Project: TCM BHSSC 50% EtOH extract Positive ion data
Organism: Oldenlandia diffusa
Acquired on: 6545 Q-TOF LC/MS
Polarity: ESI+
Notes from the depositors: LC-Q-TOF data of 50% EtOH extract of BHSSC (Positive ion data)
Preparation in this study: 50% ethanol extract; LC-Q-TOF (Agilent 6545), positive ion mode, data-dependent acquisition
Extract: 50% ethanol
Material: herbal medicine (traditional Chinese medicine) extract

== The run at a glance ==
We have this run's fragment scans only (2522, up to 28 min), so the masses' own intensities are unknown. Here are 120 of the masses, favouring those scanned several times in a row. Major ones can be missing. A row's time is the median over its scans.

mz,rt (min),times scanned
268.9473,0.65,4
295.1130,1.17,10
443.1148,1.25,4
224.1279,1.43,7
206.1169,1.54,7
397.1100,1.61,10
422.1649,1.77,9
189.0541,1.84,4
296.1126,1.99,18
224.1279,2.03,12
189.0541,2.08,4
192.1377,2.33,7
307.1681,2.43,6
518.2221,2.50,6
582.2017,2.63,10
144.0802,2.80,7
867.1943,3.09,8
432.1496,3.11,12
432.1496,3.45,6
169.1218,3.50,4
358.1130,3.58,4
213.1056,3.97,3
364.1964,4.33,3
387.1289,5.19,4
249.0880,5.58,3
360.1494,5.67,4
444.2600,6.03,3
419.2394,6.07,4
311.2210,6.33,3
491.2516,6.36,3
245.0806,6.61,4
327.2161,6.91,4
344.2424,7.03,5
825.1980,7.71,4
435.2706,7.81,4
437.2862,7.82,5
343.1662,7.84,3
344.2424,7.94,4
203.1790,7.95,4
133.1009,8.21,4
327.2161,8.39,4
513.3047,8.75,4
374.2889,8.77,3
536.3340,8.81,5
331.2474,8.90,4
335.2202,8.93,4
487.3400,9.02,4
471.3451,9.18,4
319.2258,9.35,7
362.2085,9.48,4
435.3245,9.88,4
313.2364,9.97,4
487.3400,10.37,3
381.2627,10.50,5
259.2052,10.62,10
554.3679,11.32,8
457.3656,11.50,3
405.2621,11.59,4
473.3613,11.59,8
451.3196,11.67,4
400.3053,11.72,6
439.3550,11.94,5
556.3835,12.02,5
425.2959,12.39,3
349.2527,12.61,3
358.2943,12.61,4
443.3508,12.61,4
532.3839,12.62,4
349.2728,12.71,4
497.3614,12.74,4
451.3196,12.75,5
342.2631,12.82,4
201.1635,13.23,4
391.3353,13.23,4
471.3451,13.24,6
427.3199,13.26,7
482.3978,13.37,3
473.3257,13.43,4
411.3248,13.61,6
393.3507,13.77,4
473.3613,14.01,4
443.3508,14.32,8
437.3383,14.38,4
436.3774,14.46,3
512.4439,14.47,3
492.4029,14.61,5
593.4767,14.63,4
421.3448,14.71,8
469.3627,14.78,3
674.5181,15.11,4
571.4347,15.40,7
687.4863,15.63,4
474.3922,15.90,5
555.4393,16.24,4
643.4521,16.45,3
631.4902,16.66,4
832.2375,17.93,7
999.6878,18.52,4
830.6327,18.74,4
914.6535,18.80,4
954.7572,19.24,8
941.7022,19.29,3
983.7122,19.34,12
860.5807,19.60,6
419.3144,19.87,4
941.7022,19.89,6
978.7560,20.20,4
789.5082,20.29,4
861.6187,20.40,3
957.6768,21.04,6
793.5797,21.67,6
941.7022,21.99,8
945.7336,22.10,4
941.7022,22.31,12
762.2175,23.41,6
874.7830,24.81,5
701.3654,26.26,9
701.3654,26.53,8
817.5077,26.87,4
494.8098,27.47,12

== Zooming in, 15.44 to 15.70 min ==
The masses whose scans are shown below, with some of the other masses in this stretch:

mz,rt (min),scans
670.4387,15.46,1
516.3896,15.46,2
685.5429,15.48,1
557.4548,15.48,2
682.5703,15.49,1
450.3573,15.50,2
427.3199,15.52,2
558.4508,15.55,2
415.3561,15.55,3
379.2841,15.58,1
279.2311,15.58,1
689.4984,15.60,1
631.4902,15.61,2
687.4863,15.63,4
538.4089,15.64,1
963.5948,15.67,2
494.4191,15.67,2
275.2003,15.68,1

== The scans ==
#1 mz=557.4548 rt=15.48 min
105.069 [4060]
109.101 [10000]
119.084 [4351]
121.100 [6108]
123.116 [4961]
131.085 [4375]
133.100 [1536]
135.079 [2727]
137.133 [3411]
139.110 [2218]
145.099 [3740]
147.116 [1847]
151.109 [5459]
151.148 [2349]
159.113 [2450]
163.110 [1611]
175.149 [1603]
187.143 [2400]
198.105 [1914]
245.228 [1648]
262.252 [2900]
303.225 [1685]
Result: By mass alone: 151.148 C11H19+, 137.133 C10H17+, 131.085 C10H11+, 123.116 C9H15+, 109.101 C8H13+, 105.069 C8H9+.

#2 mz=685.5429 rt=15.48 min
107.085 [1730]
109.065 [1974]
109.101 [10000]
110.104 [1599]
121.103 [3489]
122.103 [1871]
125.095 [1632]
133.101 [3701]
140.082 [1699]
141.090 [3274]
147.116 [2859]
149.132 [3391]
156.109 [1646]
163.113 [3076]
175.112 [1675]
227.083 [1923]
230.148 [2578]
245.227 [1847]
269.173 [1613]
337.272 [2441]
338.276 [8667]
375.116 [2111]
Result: By mass alone: 149.132 C11H17+, 147.116 C11H15+, 109.101 C8H13+.

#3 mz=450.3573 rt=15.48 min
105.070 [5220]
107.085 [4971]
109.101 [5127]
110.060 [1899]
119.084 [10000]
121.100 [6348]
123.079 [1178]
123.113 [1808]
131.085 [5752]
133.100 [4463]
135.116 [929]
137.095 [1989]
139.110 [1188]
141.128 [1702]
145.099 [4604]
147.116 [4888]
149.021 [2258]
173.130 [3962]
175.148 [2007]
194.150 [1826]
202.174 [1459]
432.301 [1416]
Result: Ion formula C27H48NO4+; adduct and structure open.
Peak formulas, by exact mass: 175.148 C13H19+ | 149.021 C8H5O3+ | 147.116 C11H15+ | 141.128 C9H17O+ | 137.095 C9H13O+ | 135.116 C10H15+ | 131.085 C10H11+ | 123.079 C8H11O+ | 119.084 C9H11+ | 110.060 C6H8NO+ | 109.101 C8H13+ | 107.085 C8H11+ | 105.070 C8H9+

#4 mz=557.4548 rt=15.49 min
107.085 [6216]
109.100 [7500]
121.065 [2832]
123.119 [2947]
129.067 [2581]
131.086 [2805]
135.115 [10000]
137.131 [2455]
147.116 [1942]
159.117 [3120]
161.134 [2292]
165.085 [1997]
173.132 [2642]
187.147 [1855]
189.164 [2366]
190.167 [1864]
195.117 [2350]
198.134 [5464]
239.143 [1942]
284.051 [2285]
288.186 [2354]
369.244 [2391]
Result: Tentative composition C36H61O4+.

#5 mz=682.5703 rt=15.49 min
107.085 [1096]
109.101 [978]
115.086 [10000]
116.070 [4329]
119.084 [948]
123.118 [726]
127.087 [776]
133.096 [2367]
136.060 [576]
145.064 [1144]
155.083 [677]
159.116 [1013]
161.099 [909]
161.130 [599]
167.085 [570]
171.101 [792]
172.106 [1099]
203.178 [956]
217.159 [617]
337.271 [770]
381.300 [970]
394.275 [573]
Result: By mass alone: 116.070 C5H10NO2+, 115.086 C5H11N2O+, 109.101 C8H13+, 107.085 C8H11+.

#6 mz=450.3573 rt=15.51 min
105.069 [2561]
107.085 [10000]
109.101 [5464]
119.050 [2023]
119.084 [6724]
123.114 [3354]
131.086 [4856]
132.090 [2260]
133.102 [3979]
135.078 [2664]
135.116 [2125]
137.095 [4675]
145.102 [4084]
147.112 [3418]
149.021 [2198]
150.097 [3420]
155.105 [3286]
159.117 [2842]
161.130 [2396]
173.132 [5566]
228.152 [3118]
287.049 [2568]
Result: Ion formula C27H48NO4+; adduct and structure open.
Chance of each structure for C27H44O4 [M+NH4]+: Calcitetrol, C=C1C(=CC=C2CCCC3(C)C2CCC3C(C)CCC(O)C(C)(C)O)CC(O)CC1O 12% | other 88%
Peak formulas, by exact mass: 173.132 C13H17+ | 159.117 C12H15+ | 149.021 C8H5O3+ | 145.102 C11H13+ | 137.095 C9H13O+ | 135.116 C10H15+ | 131.086 C10H11+ | 119.084 C9H11+ | 119.050 C8H7O+ | 109.101 C8H13+ | 107.085 C8H11+ | 105.069 C8H9+

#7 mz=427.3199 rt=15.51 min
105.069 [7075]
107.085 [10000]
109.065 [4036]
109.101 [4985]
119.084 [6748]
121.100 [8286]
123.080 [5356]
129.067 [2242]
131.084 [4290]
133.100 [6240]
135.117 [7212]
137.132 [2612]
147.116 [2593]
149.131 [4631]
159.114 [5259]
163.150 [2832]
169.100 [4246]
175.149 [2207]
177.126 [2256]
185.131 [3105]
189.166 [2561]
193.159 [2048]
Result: C28H43O3+ fits the precursor's mass; [M+H]+ of C28H42O3. Structure not assigned.
Peak formulas, by exact mass: 193.159 C13H21O+ | 185.131 C14H17+ | 177.126 C12H17O+ | 175.149 C13H19+ | 169.100 C13H13+ | 149.131 C11H17+ | 147.116 C11H15+ | 137.132 C10H17+ | 135.117 C10H15+ | 131.084 C10H11+ | 123.080 C8H11O+ | 119.084 C9H11+ | 109.101 C8H13+ | 109.065 C7H9O+ | 107.085 C8H11+ | 105.069 C8H9+

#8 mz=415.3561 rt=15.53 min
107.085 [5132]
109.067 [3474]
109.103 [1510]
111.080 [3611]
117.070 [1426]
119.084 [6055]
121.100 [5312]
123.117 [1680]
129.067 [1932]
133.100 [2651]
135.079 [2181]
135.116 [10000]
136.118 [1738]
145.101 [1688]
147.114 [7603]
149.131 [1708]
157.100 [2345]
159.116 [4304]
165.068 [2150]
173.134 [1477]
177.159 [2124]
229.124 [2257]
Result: Tentative composition C28H47O2+.
Chance of each structure for C28H46O2 [M+H]+: Cholesterol Formate, CC(C)CCCC(C)C1CCC2C3CC=C4CC(OC=O)CCC4(C)C3CCC12C 23% | 24-methylene-cholest-5-en-3beta,19-diol, C=C(CCC(C)C1CCC2C3CC=C4CC(O)CCC4(CO)C3CCC12C)C(C)C 6% | 24-methylenecholest-4-ene-3beta,6beta-diol, C=C(CCC(C)C1CCC2C3CC(O)C4=CC(O)CCC4(C)C3CCC12C)C(C)C 5% | other 66%
Peak formulas, by exact mass: 159.116 C12H15+ | 157.100 C12H13+ | 149.131 C11H17+ | 145.101 C11H13+ | 135.116 C10H15+ | 135.079 C9H11O+ | 123.117 C9H15+ | 119.084 C9H11+ | 117.070 C9H9+ | 111.080 C7H11O+ | 107.085 C8H11+

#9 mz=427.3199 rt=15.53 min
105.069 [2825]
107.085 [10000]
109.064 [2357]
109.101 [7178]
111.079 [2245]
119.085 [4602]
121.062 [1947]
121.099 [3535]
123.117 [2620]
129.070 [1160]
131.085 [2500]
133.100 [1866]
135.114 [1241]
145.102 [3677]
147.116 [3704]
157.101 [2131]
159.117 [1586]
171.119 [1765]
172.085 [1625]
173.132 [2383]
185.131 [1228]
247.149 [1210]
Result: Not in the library, but it fragments like Orbifomitellic acid (CC(C)=CCCC(C)C1CCC2(C)C3=C(CCC12C)C1(C)CCC(O)C(C)(C(=O)O)C1CC3=O) offset by -44.0262 = -C2H4O. So [M+H]+ of C28H42O3. The formula is firmer than the structure.
Peak formulas, by exact mass: 185.131 C14H17+ | 173.132 C13H17+ | 159.117 C12H15+ | 157.101 C12H13+ | 147.116 C11H15+ | 145.102 C11H13+ | 131.085 C10H11+ | 129.070 C10H9+ | 123.117 C9H15+ | 119.085 C9H11+ | 111.079 C7H11O+ | 109.101 C8H13+ | 109.064 C7H9O+ | 107.085 C8H11+ | 105.069 C8H9+

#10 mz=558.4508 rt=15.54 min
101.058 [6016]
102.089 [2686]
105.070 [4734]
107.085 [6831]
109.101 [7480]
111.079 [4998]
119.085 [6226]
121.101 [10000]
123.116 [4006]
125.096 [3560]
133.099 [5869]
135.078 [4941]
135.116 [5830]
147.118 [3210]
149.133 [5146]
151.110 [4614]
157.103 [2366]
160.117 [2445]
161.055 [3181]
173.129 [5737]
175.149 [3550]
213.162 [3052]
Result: By mass alone: 149.133 C11H17+, 123.116 C9H15+, 109.101 C8H13+, 105.070 C8H9+.

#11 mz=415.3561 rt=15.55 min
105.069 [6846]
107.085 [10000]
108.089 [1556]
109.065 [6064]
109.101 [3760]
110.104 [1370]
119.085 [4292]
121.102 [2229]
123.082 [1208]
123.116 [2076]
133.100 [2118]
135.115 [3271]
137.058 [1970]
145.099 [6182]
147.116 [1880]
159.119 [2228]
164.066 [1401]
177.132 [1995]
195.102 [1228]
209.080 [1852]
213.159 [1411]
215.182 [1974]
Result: Tentative composition C28H47O2+.
Chance of each structure for C28H46O2 [M+H]+: Cholesterol Formate, CC(C)CCCC(C)C1CCC2C3CC=C4CC(OC=O)CCC4(C)C3CCC12C 18% | 24-methylene-cholest-5-en-3beta,19-diol, C=C(CCC(C)C1CCC2C3CC=C4CC(O)CCC4(CO)C3CCC12C)C(C)C 6% | 24-methylenecholest-4-ene-3beta,6beta-diol, C=C(CCC(C)C1CCC2C3CC(O)C4=CC(O)CCC4(C)C3CCC12C)C(C)C 6% | other 70%
Peak formulas, by exact mass: 147.116 C11H15+ | 137.058 C8H9O2+ | 135.115 C10H15+ | 123.116 C9H15+ | 119.085 C9H11+ | 109.101 C8H13+ | 109.065 C7H9O+ | 107.085 C8H11+ | 105.069 C8H9+

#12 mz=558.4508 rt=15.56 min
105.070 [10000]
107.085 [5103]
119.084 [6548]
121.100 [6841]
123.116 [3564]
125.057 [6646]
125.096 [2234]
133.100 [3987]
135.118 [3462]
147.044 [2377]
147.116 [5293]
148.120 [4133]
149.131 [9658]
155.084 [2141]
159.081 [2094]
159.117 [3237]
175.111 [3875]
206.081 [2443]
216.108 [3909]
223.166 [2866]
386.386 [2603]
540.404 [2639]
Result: Tentative composition C35H60NO4+.
Peak formulas, by exact mass: 206.081 C11H12NO3+ | 175.111 C12H15O+ | 159.117 C12H15+ | 159.081 C11H11O+ | 155.084 C12H11+ | 149.131 C11H17+ | 147.116 C11H15+ | 147.044 C9H7O2+ | 125.096 C8H13O+ | 123.116 C9H15+ | 119.084 C9H11+ | 107.085 C8H11+ | 105.070 C8H9+

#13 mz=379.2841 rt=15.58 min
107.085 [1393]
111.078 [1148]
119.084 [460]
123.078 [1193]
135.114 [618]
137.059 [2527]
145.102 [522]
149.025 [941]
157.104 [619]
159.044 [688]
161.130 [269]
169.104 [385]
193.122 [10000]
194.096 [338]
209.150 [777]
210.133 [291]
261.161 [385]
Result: Tentative composition C23H39O4+.
Peak formulas, by exact mass: 193.122 C12H17O2+ | 159.044 C10H7O2+ | 145.102 C11H13+ | 137.059 C8H9O2+ | 119.084 C9H11+ | 107.085 C8H11+

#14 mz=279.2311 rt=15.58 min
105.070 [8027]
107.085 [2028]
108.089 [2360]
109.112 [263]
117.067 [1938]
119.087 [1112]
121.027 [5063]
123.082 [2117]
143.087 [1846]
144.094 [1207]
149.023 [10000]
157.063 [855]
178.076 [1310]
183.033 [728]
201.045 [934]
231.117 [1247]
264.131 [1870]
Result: Tentative composition C18H31O2+. This spectrum alone may not be enough to confirm it. Much of the strong signal is not assigned to this ion.

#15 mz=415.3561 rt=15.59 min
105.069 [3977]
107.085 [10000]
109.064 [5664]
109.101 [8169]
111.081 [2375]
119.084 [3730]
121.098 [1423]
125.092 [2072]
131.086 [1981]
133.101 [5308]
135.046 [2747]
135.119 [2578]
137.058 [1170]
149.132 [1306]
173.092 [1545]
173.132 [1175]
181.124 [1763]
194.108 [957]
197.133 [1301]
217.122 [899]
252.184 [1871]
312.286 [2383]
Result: Tentative composition C28H47O2+.
Peak formulas, by exact mass: 217.122 C14H17O2+ | 197.133 C15H17+ | 173.132 C13H17+ | 149.132 C11H17+ | 137.058 C8H9O2+ | 131.086 C10H11+ | 119.084 C9H11+ | 111.081 C7H11O+ | 109.101 C8H13+ | 109.064 C7H9O+ | 107.085 C8H11+ | 105.069 C8H9+

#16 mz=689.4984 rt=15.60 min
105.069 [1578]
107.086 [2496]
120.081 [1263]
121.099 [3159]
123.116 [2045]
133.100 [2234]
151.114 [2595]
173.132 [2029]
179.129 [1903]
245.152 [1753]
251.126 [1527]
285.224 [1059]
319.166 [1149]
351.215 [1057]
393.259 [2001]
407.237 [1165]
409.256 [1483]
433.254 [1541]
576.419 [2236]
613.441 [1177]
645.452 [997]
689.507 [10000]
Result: By mass alone: 173.132 C13H17+, 123.116 C9H15+, 120.081 C8H10N+, 107.086 C8H11+, 105.069 C8H9+.

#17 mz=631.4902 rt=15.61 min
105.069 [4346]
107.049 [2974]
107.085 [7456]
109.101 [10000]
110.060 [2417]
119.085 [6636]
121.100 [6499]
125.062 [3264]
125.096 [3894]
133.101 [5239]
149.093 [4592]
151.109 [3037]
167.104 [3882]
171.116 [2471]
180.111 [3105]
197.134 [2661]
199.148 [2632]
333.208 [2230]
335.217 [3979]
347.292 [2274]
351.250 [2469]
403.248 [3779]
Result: By mass alone: 171.116 C13H15+, 119.085 C9H11+, 109.101 C8H13+, 107.085 C8H11+, 105.069 C8H9+.

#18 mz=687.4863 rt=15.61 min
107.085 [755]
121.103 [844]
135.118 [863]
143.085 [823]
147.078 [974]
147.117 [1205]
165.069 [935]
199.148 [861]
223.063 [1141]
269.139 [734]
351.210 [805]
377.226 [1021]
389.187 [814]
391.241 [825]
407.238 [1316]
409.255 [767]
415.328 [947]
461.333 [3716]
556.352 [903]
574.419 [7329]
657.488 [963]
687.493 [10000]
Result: By mass alone: 147.117 C11H15+, 135.118 C10H15+.

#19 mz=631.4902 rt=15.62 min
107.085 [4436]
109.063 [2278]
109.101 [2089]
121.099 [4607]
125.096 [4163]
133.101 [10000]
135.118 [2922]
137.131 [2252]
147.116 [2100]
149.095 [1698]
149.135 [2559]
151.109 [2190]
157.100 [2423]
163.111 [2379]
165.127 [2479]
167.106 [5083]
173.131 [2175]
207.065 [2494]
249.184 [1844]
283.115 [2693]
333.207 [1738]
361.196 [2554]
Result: Formula candidates: C39H67O6+ 0.33; C37H68NaO6+ 0.11. By mass alone: 109.101 C8H13+.

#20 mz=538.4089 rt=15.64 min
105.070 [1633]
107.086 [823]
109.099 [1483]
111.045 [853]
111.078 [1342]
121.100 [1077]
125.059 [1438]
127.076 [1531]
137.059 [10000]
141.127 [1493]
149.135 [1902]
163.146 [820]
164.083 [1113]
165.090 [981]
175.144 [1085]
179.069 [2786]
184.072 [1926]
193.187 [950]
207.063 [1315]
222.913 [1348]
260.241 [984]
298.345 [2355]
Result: Tentative composition C31H56NO6+.
Peak formulas, by exact mass: 298.345 C20H44N+ | 207.063 C11H11O4+ | 179.069 C10H11O3+ | 165.090 C10H13O2+ | 141.127 C9H17O+ | 137.059 C8H9O2+ | 127.076 C7H11O2+ | 125.059 C7H9O2+ | 107.086 C8H11+ | 105.070 C8H9+

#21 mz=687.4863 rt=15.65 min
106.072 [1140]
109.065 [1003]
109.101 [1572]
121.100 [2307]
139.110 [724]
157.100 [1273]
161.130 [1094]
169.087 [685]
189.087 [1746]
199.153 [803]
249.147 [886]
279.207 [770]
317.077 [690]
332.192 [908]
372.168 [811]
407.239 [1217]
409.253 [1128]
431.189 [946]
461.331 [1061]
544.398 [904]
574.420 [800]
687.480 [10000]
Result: By mass alone: 157.100 C12H13+, 109.101 C8H13+.

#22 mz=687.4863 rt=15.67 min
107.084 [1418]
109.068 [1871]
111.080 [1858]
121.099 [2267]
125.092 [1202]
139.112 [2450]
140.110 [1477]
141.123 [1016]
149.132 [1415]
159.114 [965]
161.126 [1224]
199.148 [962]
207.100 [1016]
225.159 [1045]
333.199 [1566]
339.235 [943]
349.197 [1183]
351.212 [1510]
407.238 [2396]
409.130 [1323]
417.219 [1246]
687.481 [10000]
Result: By mass alone: 149.132 C11H17+.

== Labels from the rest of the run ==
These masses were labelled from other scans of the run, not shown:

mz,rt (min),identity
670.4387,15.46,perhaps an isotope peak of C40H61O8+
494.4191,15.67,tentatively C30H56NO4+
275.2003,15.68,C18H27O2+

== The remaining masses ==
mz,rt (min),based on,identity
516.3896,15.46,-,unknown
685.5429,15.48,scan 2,unknown
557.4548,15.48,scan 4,tentatively C36H61O4+
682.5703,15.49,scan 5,unknown
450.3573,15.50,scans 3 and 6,C27H48NO4+
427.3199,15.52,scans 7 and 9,probably C28H42O3 [M+H]+
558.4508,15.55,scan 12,tentatively C35H60NO4+
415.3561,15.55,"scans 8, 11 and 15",tentatively C28H47O2+
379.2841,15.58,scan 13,tentatively C23H39O4+
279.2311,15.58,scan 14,tentatively C18H31O2+ (the spectrum may be mixed)
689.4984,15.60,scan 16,unknown
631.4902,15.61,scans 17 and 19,unknown
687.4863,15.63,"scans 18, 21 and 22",unknown
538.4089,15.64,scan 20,tentatively C31H56NO6+
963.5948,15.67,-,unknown